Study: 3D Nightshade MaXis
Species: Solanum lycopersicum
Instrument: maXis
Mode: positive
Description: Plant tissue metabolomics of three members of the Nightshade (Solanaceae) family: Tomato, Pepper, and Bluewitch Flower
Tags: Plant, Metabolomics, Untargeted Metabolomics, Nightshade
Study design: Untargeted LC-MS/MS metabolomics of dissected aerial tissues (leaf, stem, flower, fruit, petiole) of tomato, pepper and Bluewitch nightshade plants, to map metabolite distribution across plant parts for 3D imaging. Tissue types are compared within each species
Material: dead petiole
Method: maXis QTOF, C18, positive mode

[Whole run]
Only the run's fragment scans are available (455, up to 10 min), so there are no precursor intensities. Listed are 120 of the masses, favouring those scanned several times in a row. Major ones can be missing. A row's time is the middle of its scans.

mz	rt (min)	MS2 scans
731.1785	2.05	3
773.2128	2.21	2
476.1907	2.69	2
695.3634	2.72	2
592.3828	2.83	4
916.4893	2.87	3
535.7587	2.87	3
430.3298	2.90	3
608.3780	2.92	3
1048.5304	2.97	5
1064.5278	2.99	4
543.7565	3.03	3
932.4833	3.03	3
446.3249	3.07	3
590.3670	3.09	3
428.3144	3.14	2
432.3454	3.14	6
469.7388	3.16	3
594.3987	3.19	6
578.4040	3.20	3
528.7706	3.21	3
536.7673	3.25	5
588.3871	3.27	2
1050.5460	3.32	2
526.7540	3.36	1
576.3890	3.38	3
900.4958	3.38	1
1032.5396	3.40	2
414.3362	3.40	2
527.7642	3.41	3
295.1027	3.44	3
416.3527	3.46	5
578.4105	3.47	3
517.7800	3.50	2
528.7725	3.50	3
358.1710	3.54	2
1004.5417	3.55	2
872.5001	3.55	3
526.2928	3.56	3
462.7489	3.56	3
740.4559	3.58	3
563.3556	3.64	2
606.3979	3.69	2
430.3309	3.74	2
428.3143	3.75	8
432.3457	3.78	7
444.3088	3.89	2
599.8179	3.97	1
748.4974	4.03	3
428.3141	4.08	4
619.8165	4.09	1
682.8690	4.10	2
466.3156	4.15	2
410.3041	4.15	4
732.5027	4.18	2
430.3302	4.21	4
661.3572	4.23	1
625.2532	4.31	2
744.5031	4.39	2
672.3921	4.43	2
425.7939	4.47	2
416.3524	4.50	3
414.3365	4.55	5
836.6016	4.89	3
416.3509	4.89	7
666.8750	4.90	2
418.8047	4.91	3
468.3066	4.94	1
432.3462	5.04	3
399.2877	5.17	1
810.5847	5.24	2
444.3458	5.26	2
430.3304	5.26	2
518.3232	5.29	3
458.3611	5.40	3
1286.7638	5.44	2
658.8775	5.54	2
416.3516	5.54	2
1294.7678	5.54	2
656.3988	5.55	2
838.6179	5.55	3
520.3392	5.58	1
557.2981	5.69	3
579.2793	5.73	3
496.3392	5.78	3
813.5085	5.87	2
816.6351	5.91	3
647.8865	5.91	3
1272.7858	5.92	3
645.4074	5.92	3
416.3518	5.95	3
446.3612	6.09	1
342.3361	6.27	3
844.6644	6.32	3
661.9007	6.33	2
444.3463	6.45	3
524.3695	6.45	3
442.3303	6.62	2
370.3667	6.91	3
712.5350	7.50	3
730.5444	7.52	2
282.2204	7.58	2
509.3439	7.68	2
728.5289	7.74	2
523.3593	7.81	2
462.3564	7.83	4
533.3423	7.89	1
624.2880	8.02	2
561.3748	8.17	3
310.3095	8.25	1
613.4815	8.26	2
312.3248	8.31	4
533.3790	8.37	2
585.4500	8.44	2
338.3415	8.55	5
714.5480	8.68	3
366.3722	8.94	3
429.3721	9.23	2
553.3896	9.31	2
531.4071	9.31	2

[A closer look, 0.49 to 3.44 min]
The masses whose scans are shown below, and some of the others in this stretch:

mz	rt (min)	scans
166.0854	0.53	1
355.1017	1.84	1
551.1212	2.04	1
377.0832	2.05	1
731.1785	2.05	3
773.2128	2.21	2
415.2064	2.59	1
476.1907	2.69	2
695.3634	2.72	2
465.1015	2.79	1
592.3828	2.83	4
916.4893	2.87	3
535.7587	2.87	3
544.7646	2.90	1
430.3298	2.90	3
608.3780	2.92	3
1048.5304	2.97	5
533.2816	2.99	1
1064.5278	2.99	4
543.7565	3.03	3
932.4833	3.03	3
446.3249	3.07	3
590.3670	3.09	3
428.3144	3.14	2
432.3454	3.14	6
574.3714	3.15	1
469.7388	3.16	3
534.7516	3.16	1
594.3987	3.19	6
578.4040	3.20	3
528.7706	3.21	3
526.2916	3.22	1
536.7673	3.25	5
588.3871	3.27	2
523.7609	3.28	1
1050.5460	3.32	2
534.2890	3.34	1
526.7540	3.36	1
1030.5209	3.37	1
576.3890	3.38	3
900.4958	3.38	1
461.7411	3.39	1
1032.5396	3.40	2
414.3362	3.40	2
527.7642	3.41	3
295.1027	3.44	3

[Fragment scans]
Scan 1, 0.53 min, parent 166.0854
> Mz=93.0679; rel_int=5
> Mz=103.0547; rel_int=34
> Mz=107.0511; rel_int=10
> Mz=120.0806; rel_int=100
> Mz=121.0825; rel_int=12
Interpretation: [M+H]+ of C9H11NO2: Phenylalanine, NC(Cc1ccccc1)C(=O)O. (p = 0.94). Class: Carboxylic acids and derivatives.
Peak assignments: 103.0547 C8H7+ (CH5NO2 lost) | 120.0806 C8H10N+ phenylalanine immonium
Candidates for C9H11NO2 [M+H]+, with the chance of each: Phenylalanine, NC(Cc1ccccc1)C(=O)O, p=0.94 | not listed, p=0.06

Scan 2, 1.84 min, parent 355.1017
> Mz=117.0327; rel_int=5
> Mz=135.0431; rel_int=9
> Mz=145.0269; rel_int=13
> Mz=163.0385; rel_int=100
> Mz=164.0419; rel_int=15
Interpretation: Neutral formula C16H18O9 ([M+H]+); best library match Chlorogenic Acid, SMILES O=C(C=Cc1ccc(O)c(O)c1)OC1CC(O)(C(=O)O)CC(O)C1O. Alternative with the same formula: Cryptochlorogenic acid (O=C(C=Cc1ccc(O)c(O)c1)OC1C(O)CC(O)(C(=O)O)CC1O). Class: Organic oxygen compounds > Organooxygen compounds.
Peak assignments: 117.0327 C8H5O+ | 135.0431 C8H7O2+ | 145.0269 C9H5O2+ | 163.0385 C9H7O3+

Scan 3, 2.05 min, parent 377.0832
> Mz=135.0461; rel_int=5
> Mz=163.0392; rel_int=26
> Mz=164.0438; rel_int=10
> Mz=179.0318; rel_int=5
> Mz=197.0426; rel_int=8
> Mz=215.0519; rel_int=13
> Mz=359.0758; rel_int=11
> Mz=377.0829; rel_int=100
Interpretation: [M+Na]+ of C16H18O9; best candidate, uncertain: Chlorogenic Acid, O=C(C=Cc1ccc(O)c(O)c1)OC1CC(O)(C(=O)O)CC(O)C1O. (p = 0.54).
Peak assignments: 163.0392 C9H7O3+ | 179.0318 C7H8NaO4+ | 215.0519 C7H12NaO6+ | 359.0758 C16H16NaO8+ (H2O lost) | 377.0829 C16H18NaO9+ (precursor)
Candidates for C16H18O9 [M+Na]+, with the chance of each: Chlorogenic Acid, O=C(C=Cc1ccc(O)c(O)c1)OC1CC(O)(C(=O)O)CC(O)C1O, p=0.54 | Cryptochlorogenic acid, O=C(C=Cc1ccc(O)c(O)c1)OC1C(O)CC(O)(C(=O)O)CC1O, p=0.13 | 1-Caffeoylquinic acid, O=C(C=Cc1ccc(O)c(O)c1)OC1(C(=O)O)CC(O)C(O)C(O)C1, p=0.05 | not listed, p=0.28

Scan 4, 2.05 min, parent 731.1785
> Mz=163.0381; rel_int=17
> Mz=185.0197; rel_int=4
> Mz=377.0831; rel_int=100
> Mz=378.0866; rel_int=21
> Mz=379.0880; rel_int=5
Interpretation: Appears at about the same time as scan 3, and together they fit one molecule, C16H18O9, as [M+Na]+ there and [2M+Na]+ here. The ion is then C32H36NaO18+.
Peak assignments: 163.0381 C9H7O3+ | 185.0197 C9H6NaO3+

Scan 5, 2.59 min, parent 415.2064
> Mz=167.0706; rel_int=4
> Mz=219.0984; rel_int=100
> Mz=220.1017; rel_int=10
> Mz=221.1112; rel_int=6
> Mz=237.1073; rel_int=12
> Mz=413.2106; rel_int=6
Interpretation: Composition C22H32NaO6+; not identified further. (p = 0.98). Class: Pyrans.
Peak assignments: 167.0706 C9H11O3+ | 219.0984 C11H16NaO3+

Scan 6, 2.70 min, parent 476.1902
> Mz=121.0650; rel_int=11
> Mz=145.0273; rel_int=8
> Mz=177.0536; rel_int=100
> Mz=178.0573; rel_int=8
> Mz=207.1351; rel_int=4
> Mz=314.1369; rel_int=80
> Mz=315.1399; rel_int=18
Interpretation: Ion C24H30NO9+, likely [M+H]+ of C24H29NO9; structure open. (p = 0.98). Class: Organooxygen compounds.
Peak assignments: 121.0650 C8H9O+ | 145.0273 C9H5O2+ | 177.0536 C10H9O3+ | 314.1369 C18H20NO4+
Candidates for C24H29NO9 [M+H]+, with the chance of each: COc1cc(C=CC(=O)NCCc2ccc(O)cc2)ccc1OC1OC(CO)C(O)C(O)C1O, p=0.47 | N-feruloyl tyramine-4-O-glucoside, COc1cc(C=CC(=O)NCCc2ccc(OC3OC(CO)C(O)C(O)C3O)cc2)ccc1O, p=0.30 | not listed, p=0.23

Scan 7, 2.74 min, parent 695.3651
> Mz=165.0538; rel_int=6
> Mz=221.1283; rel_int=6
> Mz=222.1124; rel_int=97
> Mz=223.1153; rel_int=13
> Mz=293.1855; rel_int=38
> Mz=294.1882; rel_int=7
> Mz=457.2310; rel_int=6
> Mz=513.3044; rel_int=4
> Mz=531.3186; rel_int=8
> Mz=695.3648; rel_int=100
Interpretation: Ion C37H51N4O9+, likely [M+H]+ of C37H50N4O9; structure open. (p = 0.99). Class: Phenols.
Peak assignments: 165.0538 C9H9O3+ | 221.1283 C12H17N2O2+ | 222.1124 C12H16NO3+ | 293.1855 C16H25N2O3+ | 695.3648 C37H51N4O9+ (precursor)
Candidates for C37H50N4O9 [M+H]+, with the chance of each: NCCCN(CCCCN(CCCNC(=O)CCc1ccc(O)c(O)c1)C(=O)CCc1ccc(O)c(O)c1)C(=O)CCc1ccc(O)c(O)c1, p=0.19 | O=C(CCc1ccc(O)c(O)c1)NCCCNCCCCN(CCCNC(=O)CCc1ccc(O)c(O)c1)C(=O)CCc1ccc(O)c(O)c1 (in silico), p=0.19 | not listed, p=0.62

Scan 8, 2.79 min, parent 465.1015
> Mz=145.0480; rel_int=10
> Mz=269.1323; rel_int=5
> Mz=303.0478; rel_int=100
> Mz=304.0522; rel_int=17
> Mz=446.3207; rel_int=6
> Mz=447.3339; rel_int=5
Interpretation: Composition C21H21O12+; not identified further. (p = 1.00).
Peak assignments: 303.0478 C15H11O7+

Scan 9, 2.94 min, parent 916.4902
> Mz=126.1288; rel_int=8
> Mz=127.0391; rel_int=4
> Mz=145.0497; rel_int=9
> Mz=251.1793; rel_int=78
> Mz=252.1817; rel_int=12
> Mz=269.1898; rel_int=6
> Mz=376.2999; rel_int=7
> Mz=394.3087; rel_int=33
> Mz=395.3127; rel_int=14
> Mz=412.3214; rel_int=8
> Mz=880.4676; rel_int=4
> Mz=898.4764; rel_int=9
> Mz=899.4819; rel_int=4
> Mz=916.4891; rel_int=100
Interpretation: Ion C45H74NO18+, likely [M+H]+ of C45H73NO18; structure open. (p = 0.95). Class: Steroids and steroid derivatives.
Peak assignments: 126.1288 C8H16N+ | 127.0391 C6H7O3+ | 145.0497 C6H9O4+ | 251.1793 C19H23+ | 269.1898 C19H25O+ | 376.2999 C27H38N+ | 394.3087 C27H40NO+ | 412.3214 C27H42NO2+ | 880.4676 C45H70NO16+ (2 H2O lost) | 898.4764 C45H72NO17+ (H2O lost) | 916.4891 C45H74NO18+ (precursor)
Candidates for C45H73NO18 [M+H]+, with the chance of each: CC1CCC2(NC1)OC1CC3C4CC=C5CC(OC6OC(CO)C(OC7OC(CO)C(O)C(O)C7OC7OC(CO)C(O)C(O)C7O)C(O)C6O)CCC5(C)C4CC(O)C3(C)C1C2C (in silico), p=0.14 | CC1CCC2(NC1)OC1CC3C4CC=C5CC(OC6OC(CO)C(O)C(OC7OC(CO)C(O)C(O)C7O)C6OC6OC(CO)C(O)C(O)C6O)CCC5(C)C4CC(O)C3(C)C1C2C (in silico), p=0.03 | not listed, p=0.83

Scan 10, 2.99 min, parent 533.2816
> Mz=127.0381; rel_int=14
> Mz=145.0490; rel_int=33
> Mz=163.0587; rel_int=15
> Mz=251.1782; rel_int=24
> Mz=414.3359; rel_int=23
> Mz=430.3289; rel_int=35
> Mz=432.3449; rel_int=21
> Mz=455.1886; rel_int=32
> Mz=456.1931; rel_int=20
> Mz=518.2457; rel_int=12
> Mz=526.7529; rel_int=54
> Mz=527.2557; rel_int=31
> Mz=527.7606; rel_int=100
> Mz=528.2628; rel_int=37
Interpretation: Unassigned.

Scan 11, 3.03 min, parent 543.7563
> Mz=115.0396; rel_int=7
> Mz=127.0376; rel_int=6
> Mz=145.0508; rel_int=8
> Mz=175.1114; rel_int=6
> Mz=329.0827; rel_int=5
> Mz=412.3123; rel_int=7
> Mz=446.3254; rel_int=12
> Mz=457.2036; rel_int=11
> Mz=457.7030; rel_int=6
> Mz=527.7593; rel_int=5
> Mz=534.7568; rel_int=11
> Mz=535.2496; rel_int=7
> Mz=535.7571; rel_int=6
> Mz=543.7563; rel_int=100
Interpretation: Unassigned.

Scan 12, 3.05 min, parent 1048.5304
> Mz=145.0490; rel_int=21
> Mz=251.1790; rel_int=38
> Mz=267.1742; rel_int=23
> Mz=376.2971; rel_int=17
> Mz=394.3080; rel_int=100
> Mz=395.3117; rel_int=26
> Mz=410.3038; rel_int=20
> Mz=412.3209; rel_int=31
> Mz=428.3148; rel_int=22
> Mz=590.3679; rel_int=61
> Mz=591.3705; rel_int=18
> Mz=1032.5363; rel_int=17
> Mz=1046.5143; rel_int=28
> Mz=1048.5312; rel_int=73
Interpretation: Ion C50H82NO22+, likely [M+H]+ of C50H81NO22; structure open. (p = 0.81). Class: Steroids and steroid derivatives.
Peak assignments: 145.0490 C6H9O4+ | 251.1790 C19H23+ | 267.1742 C19H23O+ | 394.3080 C27H40NO+ | 410.3038 C27H40NO2+ | 412.3209 C27H42NO2+ | 428.3148 C27H42NO3+ | 590.3679 C33H52NO8+ | 1048.5312 C50H82NO22+ (precursor)

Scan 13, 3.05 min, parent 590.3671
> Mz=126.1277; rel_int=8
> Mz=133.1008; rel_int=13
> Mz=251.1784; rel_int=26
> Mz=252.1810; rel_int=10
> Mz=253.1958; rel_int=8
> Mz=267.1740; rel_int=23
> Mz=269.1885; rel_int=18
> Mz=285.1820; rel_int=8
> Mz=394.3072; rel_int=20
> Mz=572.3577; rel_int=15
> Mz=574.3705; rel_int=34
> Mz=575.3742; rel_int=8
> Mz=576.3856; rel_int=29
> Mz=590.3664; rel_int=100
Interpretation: Precursor loses H2O to 572.3577. By mass alone: 133.1008 C10H13+, 126.1277 C8H16N+.

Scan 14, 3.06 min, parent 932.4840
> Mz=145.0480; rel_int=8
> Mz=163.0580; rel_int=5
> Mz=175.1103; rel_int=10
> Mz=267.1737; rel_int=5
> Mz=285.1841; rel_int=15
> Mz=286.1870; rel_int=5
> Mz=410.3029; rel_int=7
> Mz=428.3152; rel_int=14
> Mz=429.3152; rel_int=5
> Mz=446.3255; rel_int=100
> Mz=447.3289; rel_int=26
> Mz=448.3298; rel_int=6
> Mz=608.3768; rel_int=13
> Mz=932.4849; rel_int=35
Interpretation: Ion C45H74NO19+, likely [M+H]+ of C45H73NO19; structure open. (p = 0.84). Class: Steroids and steroid derivatives.
Peak assignments: 145.0480 C6H9O4+ | 175.1103 C12H15O+ | 267.1737 C19H23O+ | 285.1841 C19H25O2+ | 410.3029 C27H40NO2+ | 428.3152 C27H42NO3+ | 429.3152 C31H41O+ | 446.3255 C27H44NO4+ | 608.3768 C33H54NO9+ | 932.4849 C45H74NO19+ (precursor)

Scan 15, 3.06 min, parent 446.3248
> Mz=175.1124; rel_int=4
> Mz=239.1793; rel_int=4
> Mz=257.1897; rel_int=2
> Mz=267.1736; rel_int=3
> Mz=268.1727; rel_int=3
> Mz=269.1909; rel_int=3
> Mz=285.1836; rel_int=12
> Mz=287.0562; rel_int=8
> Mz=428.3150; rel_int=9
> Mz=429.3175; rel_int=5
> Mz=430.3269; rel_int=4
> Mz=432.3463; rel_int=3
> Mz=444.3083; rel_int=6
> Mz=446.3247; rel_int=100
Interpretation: Composition C27H44NO4+; not identified further. May be an in-source fragment.

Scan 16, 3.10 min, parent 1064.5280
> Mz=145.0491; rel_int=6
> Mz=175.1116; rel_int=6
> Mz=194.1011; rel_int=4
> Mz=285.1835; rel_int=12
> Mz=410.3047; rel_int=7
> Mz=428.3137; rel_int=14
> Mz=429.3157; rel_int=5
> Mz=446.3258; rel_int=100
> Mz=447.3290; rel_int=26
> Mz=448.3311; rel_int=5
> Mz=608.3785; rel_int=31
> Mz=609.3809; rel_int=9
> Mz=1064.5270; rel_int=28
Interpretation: Ion C50H82NO23+, likely [M+H]+ of C50H81NO23; structure open. (p = 0.82).
Peak assignments: 145.0491 C6H9O4+ | 175.1116 C12H15O+ | 194.1011 C7H16NO5+ | 285.1835 C19H25O2+ | 410.3047 C27H40NO2+ | 428.3137 C27H42NO3+ | 446.3258 C27H44NO4+ | 608.3785 C33H54NO9+ | 1064.5270 C50H82NO23+ (precursor)

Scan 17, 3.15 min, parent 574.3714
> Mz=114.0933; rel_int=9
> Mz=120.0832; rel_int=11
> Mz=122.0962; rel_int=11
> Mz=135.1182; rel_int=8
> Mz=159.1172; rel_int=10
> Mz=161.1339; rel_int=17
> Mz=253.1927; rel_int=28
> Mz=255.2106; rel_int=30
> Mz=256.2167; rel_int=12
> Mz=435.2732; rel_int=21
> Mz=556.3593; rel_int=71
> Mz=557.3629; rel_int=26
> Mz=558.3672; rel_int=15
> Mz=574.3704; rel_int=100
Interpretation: Precursor loses H2O to 556.3593. By mass alone: 159.1172 C12H15+, 122.0962 C8H12N+.

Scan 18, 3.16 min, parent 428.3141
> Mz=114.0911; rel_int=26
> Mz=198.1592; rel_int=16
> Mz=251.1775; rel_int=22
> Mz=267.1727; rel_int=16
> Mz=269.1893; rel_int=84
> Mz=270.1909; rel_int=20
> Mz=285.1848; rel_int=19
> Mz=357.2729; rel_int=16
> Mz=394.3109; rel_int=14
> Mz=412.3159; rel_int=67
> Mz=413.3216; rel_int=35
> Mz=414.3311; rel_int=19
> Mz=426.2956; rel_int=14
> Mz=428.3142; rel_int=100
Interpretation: Tentative composition C27H42NO3+.

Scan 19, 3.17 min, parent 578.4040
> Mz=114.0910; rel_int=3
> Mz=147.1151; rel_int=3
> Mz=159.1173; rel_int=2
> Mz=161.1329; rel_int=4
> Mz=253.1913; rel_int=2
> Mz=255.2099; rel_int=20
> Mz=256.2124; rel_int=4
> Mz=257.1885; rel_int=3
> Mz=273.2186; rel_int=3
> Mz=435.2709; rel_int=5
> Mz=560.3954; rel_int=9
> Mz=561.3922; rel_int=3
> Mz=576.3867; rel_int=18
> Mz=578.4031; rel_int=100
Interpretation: Tentatively CC1CCC2(NC1)OC1CC3C4CCC5CC(OC6OC(CO)C(O)C(O)C6O)CCC5(C)C4CCC3(C)C1C2C or a related isomer (C33H55NO7, [M+H]+). (p = 0.65). Class: Steroids and steroid derivatives.
Peak assignments: 114.0910 C6H12NO+ | 159.1173 C12H15+ | 257.1885 C18H25O+ | 435.2709 C25H39O6+ | 560.3954 C33H54NO6+ (H2O lost) | 578.4031 C33H56NO7+ (precursor)

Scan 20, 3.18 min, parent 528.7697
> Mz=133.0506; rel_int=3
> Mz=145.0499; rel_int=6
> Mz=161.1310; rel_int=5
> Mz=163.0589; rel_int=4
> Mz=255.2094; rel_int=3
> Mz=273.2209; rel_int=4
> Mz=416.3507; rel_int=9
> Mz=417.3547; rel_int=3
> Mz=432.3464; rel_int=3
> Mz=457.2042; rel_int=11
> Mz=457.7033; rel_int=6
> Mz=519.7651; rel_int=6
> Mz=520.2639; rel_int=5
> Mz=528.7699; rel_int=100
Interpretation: Unassigned.

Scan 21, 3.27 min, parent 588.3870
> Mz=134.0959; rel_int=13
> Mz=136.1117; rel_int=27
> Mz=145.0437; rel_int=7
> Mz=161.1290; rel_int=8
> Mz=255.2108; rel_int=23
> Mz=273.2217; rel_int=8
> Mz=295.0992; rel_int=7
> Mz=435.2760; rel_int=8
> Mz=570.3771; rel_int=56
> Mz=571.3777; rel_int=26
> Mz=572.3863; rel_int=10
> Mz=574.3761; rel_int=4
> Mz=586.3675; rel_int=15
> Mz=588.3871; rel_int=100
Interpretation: Precursor loses H2O to 570.3771. By mass alone: 136.1117 C9H14N+, 134.0959 C9H12N+.

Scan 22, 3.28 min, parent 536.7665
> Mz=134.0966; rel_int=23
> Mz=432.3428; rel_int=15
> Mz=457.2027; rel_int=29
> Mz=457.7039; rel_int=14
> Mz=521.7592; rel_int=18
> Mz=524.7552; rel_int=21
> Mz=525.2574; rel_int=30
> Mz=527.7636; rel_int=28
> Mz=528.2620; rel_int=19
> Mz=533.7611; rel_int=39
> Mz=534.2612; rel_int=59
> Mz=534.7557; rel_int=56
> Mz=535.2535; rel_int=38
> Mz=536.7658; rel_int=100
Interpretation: By mass alone: 134.0966 C9H12N+.

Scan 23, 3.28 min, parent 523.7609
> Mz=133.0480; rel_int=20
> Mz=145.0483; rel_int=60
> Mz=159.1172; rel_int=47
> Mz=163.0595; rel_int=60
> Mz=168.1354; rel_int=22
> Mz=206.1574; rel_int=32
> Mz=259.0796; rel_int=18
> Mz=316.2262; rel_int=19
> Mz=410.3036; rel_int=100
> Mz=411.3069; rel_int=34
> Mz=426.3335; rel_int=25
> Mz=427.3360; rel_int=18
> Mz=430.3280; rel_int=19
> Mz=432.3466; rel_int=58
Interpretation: By mass alone: 159.1172 C12H15+.

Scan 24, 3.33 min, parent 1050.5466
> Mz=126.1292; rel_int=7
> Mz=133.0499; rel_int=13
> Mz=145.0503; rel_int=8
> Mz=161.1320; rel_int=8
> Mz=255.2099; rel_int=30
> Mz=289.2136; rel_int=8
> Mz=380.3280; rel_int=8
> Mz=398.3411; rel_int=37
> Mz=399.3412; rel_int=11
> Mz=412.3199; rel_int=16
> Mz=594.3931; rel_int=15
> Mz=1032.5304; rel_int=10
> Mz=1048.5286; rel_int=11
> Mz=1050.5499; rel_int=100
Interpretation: Likely Lycoperoside H, CC1CNC2C(C)C3C(CC4C5CCC6CC(OC7OC(CO)C(OC8OC(CO)C(O)C(OC9OCC(O)C(O)C9O)C8OC8OC(CO)C(O)C(O)C8O)C(O)C7O)CCC6(C)C5CCC43C)OC2(O)C1 or a close isomer (C50H83NO22, [M+H]+). (p = 0.76). Class: Steroids and steroid derivatives. A better scan would help confirm this.
Peak assignments: 133.0499 C5H9O4+ | 145.0503 C6H9O4+ | 289.2136 C19H29O2+ | 398.3411 C27H44NO+ | 412.3199 C27H42NO2+ | 1032.5304 C50H82NO21+ (H2O lost) | 1050.5499 C50H84NO22+ (precursor)
Candidates for C50H83NO22 [M+H]+, with the chance of each: Lycoperoside H, CC1CNC2C(C)C3C(CC4C5CCC6CC(OC7OC(CO)C(OC8OC(CO)C(O)C(OC9OCC(O)C(O)C9O)C8OC8OC(CO)C(O)C(O)C8O)C(O)C7O)CCC6(C)C5CCC43C)OC2(O)C1, p=0.06 | CC1CCC2(CC3OC4C5CCC6CC(OC7OC(CO)C(OC8C(CO)OC(O)C(OOC9OC(CO)C(O)C(O)C9O)C8OC8CC(O)C(O)C(O)O8)C(O)C7O)CCC6(C)C5CCC4(C)C3C2C)NC1, p=0.03 | CC1CCC2(NC1)OC1CC3C4CCC5CC(OOC6OC(CO)C(OC7OC(CO)C(O)C(OC8OCC(O)C(O)C8O)C7OC7OC(CO)C(O)C(O)C7O)C(O)C6O)CCC5(C)C4CCC3(C)C1C2C (in silico), p=0.03 | not listed, p=0.88

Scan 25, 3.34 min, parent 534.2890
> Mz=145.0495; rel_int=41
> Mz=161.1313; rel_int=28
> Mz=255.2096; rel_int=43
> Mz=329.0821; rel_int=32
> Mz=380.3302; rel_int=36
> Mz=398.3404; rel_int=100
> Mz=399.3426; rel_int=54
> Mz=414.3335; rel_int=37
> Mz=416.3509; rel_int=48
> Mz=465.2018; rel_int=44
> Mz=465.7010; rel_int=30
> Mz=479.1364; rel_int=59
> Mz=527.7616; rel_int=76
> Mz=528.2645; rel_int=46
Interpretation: No confident match or formula.

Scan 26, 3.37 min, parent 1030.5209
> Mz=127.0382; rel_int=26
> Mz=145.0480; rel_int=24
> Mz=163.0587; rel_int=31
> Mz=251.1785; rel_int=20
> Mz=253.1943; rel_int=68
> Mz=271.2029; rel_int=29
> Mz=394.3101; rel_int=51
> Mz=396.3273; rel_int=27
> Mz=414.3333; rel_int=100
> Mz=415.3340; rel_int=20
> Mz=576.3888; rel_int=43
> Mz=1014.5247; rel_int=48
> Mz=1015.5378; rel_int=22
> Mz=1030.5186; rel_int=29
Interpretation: Tentative composition C50H80NO21+. (p = 0.79).
Peak assignments: 127.0382 C6H7O3+ | 145.0480 C6H9O4+ | 163.0587 C6H11O5+ | 251.1785 C19H23+ | 253.1943 C19H25+ | 394.3101 C27H40NO+ | 396.3273 C27H42NO+ | 576.3888 C33H54NO7+ | 1030.5186 C50H80NO21+ (precursor)

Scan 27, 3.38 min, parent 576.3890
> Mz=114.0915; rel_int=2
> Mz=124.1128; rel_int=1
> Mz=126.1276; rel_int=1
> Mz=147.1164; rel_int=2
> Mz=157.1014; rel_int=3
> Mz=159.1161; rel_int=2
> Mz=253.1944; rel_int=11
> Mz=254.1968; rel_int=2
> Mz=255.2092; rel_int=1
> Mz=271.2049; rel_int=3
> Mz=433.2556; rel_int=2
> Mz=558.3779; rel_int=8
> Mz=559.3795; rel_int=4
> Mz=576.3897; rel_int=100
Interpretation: Tentatively 3beta-{O-glucopyranosyloxy}-22alphaN-spirosol-5-ene, CC1CCC2(NC1)OC1CC3C4CC=C5CC(OC6OC(CO)C(O)C(O)C6O)CCC5(C)C4CCC3(C)C1C2C or a related isomer (C33H53NO7, [M+H]+). (p = 0.57). Class: Steroids and steroid derivatives.
Peak assignments: 114.0915 C6H12NO+ | 124.1128 C8H14N+ | 126.1276 C8H16N+ | 157.1014 C12H13+ | 159.1161 C12H15+ | 253.1944 C19H25+ | 271.2049 C19H27O+ | 433.2556 C25H37O6+ | 558.3779 C33H52NO6+ (H2O lost) | 576.3897 C33H54NO7+ (precursor)

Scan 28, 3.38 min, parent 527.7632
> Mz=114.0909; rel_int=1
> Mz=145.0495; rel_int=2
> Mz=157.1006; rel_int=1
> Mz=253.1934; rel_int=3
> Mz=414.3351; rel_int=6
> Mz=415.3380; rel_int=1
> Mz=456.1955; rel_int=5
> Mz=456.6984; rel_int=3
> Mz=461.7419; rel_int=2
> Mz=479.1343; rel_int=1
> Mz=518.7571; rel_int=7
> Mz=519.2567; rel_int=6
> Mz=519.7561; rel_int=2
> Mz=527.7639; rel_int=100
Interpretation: By mass alone: 157.1006 C12H13+.

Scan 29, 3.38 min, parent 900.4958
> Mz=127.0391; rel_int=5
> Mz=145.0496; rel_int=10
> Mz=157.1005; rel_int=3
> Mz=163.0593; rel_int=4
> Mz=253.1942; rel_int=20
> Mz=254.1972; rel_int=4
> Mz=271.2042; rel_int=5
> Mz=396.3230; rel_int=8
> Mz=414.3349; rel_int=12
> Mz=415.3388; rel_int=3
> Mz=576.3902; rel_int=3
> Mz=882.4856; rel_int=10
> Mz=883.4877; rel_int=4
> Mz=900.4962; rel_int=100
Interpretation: Ion C45H74NO17+, likely [M+H]+ of C45H73NO17; structure open. (p = 0.98).
Peak assignments: 127.0391 C6H7O3+ | 145.0496 C6H9O4+ | 157.1005 C12H13+ | 163.0593 C6H11O5+ | 253.1942 C19H25+ | 271.2042 C19H27O+ | 414.3349 C27H44NO2+ | 576.3902 C33H54NO7+ | 882.4856 C45H72NO16+ (H2O lost) | 900.4962 C45H74NO17+ (precursor)
Candidates for C45H73NO17 [M+H]+, with the chance of each: CC1CCC2(NC1)OC1CC3C4CC=C5CC(OC6OC(CO)C(OC7OC(CO)C(O)C(O)C7OC7OC(CO)C(O)C(O)C7O)C(O)C6O)CCC5(C)C4CCC3(C)C1C2C (in silico), p=0.08 | CC1CCC2(NC1)OC1CC3C4CC=C5CC(OC6OC(CO)C(O)C(OC7OC(CO)C(O)C(O)C7O)C6OC6OC(CO)C(O)C(O)C6O)CCC5(C)C4CCC3(C)C1C2C (in silico), p=0.06 | CC1CCC2(NC1)OC1CC3C4CC=C5CC(OC6OC(CO)C(O)C(OC7OC(CO)C(O)C(O)C7O)C6OC6OC(C)C(O)C(O)C6(O)O)CCC5(C)C4CCC3(C)C1C2C, p=0.03 | not listed, p=0.83

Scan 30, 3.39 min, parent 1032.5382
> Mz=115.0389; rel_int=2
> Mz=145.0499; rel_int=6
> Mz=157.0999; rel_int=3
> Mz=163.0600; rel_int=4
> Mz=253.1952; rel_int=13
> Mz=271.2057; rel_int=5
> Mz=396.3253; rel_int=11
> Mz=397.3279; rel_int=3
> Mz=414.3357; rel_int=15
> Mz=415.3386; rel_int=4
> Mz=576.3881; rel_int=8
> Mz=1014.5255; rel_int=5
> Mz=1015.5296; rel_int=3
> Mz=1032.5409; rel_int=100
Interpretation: Elutes with scan 24, and together they fit one molecule, C50H83NO22, as [M+H]+ there and [M+H-H2O]+ here. Going by this scan only: Likely Dehydrotomatine, CC1CCC2(NC1)OC1CC3C4CC=C5CC(OC6OC(CO)C(OC7OC(CO)C(O)C(OC8OCC(O)C(O)C8O)C7OC7OC(CO)C(O)C(O)C7O)C(O)C6O)CCC5(C)C4CCC3(C)C1C2C or a close isomer (C50H81NO21, [M+H]+). (p = 0.76). Class: Steroids and steroid derivatives.
Peak assignments: 115.0389 C5H7O3+ | 145.0499 C6H9O4+ | 157.0999 C12H13+ | 163.0600 C6H11O5+ | 253.1952 C19H25+ | 271.2057 C19H27O+ | 396.3253 C27H42NO+ | 414.3357 C27H44NO2+ | 576.3881 C33H54NO7+ | 1014.5255 C50H80NO20+ (H2O lost) | 1032.5409 C50H82NO21+ (precursor)
Candidates for C50H81NO21 [M+H]+, with the chance of each: Dehydrotomatine, CC1CCC2(NC1)OC1CC3C4CC=C5CC(OC6OC(CO)C(OC7OC(CO)C(O)C(OC8OCC(O)C(O)C8O)C7OC7OC(CO)C(O)C(O)C7O)C(O)C6O)CCC5(C)C4CCC3(C)C1C2C, p=0.44 | not listed, p=0.56

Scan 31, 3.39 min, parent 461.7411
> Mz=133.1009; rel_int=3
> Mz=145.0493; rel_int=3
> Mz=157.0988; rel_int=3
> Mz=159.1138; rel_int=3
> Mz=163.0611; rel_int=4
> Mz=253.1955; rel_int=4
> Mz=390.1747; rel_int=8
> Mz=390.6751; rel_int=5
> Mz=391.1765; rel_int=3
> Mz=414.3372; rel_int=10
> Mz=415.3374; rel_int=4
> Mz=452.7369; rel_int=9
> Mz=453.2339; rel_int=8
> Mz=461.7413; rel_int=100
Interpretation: By mass alone: 133.1009 C10H13+.

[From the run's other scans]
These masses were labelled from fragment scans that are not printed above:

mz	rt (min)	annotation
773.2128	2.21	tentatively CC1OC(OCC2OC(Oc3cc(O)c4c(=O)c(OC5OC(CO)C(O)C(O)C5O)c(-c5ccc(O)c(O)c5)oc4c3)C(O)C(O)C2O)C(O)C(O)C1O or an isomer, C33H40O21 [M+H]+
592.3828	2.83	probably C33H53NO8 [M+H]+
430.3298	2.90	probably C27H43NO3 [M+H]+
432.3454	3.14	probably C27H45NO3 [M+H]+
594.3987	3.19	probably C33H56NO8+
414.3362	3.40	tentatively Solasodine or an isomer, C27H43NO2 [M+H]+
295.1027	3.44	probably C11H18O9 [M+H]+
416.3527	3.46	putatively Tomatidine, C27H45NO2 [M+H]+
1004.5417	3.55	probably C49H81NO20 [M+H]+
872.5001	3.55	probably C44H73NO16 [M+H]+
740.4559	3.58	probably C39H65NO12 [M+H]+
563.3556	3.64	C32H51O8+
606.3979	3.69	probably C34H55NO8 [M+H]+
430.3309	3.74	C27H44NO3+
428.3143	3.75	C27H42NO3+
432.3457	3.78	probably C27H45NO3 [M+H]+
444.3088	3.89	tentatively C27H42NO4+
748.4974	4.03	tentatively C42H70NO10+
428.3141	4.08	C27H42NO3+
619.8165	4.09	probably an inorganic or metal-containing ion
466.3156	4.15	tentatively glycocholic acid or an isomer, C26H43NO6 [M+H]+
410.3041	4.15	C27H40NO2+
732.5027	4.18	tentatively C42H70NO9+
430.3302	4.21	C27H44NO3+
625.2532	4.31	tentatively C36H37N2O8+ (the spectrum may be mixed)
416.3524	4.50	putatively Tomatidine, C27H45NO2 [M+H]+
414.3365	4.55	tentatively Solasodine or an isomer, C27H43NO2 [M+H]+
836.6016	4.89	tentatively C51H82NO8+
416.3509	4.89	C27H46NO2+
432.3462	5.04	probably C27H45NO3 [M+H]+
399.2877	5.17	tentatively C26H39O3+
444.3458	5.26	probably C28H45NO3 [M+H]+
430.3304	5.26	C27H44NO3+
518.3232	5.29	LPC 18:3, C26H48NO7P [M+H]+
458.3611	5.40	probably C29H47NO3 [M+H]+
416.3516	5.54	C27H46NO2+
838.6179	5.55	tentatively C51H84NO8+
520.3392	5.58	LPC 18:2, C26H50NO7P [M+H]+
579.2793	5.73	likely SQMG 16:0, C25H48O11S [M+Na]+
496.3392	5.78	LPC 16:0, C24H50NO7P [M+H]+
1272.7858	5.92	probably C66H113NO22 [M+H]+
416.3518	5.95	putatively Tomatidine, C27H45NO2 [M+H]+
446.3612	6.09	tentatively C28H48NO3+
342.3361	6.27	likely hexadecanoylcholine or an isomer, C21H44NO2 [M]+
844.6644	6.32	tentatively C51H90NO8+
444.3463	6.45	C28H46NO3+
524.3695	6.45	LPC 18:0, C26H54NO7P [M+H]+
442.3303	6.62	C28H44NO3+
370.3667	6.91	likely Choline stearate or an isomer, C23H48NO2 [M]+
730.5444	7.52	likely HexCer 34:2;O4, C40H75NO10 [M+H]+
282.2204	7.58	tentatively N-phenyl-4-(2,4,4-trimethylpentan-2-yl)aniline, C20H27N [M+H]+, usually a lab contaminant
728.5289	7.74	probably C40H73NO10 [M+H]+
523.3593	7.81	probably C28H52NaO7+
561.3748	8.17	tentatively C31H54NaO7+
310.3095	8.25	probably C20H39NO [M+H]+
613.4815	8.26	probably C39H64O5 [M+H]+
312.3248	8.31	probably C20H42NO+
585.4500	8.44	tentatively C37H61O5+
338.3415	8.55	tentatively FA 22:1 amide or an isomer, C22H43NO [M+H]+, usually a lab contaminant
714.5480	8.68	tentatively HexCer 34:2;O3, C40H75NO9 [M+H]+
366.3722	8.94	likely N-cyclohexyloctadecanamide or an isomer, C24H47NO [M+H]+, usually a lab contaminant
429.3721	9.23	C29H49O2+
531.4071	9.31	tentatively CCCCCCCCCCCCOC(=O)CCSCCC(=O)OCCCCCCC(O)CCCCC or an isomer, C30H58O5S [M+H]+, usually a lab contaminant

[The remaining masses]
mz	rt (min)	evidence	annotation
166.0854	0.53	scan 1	Phenylalanine, C9H11NO2 [M+H]+
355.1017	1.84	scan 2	putatively Chlorogenic Acid or an isomer, C16H18O9 [M+H]+
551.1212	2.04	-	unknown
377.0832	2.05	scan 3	tentatively Chlorogenic Acid, C16H18O9 [M+Na]+
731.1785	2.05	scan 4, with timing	probably [2M+Na]+ of the molecule that gives 377.0832 (tentatively Chlorogenic Acid)
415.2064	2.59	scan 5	C22H32NaO6+
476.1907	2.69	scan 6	probably C24H29NO9 [M+H]+
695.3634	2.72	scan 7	probably C37H50N4O9 [M+H]+
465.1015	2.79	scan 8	C21H21O12+
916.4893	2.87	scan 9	probably C45H73NO18 [M+H]+
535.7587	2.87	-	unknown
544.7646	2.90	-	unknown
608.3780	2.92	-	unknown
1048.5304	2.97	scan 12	probably C50H81NO22 [M+H]+
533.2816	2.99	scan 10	unknown
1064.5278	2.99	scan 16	probably C50H81NO23 [M+H]+
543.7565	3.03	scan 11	unknown
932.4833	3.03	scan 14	probably C45H73NO19 [M+H]+
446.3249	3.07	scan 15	probably C27H44NO4+
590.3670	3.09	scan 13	unknown
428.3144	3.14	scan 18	tentatively C27H42NO3+
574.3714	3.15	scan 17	unknown
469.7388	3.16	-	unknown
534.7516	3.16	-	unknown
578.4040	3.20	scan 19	tentatively CC1CCC2(NC1)OC1CC3C4CCC5CC(OC6OC(CO)C(O)C(O)C6O)CCC5(C)C4CCC3(C)C1C2C or an isomer, C33H55NO7 [M+H]+
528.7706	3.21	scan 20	unknown
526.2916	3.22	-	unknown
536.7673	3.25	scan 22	unknown
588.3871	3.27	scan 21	unknown
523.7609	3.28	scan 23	unknown
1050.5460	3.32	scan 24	likely Lycoperoside H or an isomer, C50H83NO22 [M+H]+
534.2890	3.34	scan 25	unknown
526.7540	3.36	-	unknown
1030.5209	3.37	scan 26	tentatively C50H80NO21+
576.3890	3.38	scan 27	tentatively 3beta-{O-glucopyranosyloxy}-22alphaN-spirosol-5-ene or an isomer, C33H53NO7 [M+H]+
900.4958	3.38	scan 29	probably C45H73NO17 [M+H]+
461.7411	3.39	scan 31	unknown
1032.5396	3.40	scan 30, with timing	likely Dehydrotomatine or an isomer, C50H81NO21 [M+H]+, though it may just be [M+H-H2O]+ of the molecule that gives 1050.5460 (likely Lycoperoside H or an isomer)
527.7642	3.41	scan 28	unknown
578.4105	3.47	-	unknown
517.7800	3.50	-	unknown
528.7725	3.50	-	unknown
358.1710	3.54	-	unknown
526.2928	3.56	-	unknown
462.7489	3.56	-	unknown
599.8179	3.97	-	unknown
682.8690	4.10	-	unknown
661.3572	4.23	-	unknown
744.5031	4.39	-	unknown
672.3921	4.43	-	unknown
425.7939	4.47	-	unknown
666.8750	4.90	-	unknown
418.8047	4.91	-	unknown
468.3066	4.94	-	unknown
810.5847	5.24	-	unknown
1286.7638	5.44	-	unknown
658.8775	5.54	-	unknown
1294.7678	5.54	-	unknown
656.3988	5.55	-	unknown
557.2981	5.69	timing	probably [M+H]+ of the molecule that gives 579.2793 (likely SQMG 16:0)
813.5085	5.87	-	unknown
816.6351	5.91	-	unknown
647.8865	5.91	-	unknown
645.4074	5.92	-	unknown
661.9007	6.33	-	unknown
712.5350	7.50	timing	probably [M+H-H2O]+ of the molecule that gives 730.5444 (likely HexCer 34:2;O4)
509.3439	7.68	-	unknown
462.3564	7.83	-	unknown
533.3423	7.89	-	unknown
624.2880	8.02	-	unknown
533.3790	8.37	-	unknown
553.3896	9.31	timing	probably [M+Na]+ of the molecule that gives 531.4071 (tentatively CCCCCCCCCCCCOC(=O)CCSCCC(=O)OCCCCCCC(O)CCCCC or an isomer), usually a lab contaminant

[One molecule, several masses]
- At 2.05 min, 2 masses probably come from one molecule, tentatively Chlorogenic Acid (C16H18O9): 377.0832 [M+Na]+ and 731.1785 [2M+Na]+.
- At 5.73 min, 2 masses probably come from one molecule, likely SQMG 16:0 (C25H48O11S): 579.2793 [M+Na]+ and 557.2981 [M+H]+.
- At 7.52 min, 2 masses probably come from one molecule, likely HexCer 34:2;O4 (C40H75NO10): 730.5444 [M+H]+ and 712.5350 [M+H-H2O]+.
- At 9.31 min, 2 masses probably come from one molecule, tentatively CCCCCCCCCCCCOC(=O)CCSCCC(=O)OCCCCCCC(O)CCCCC or an isomer (C30H58O5S), usually a lab contaminant: 531.4071 [M+H]+ and 553.3896 [M+Na]+.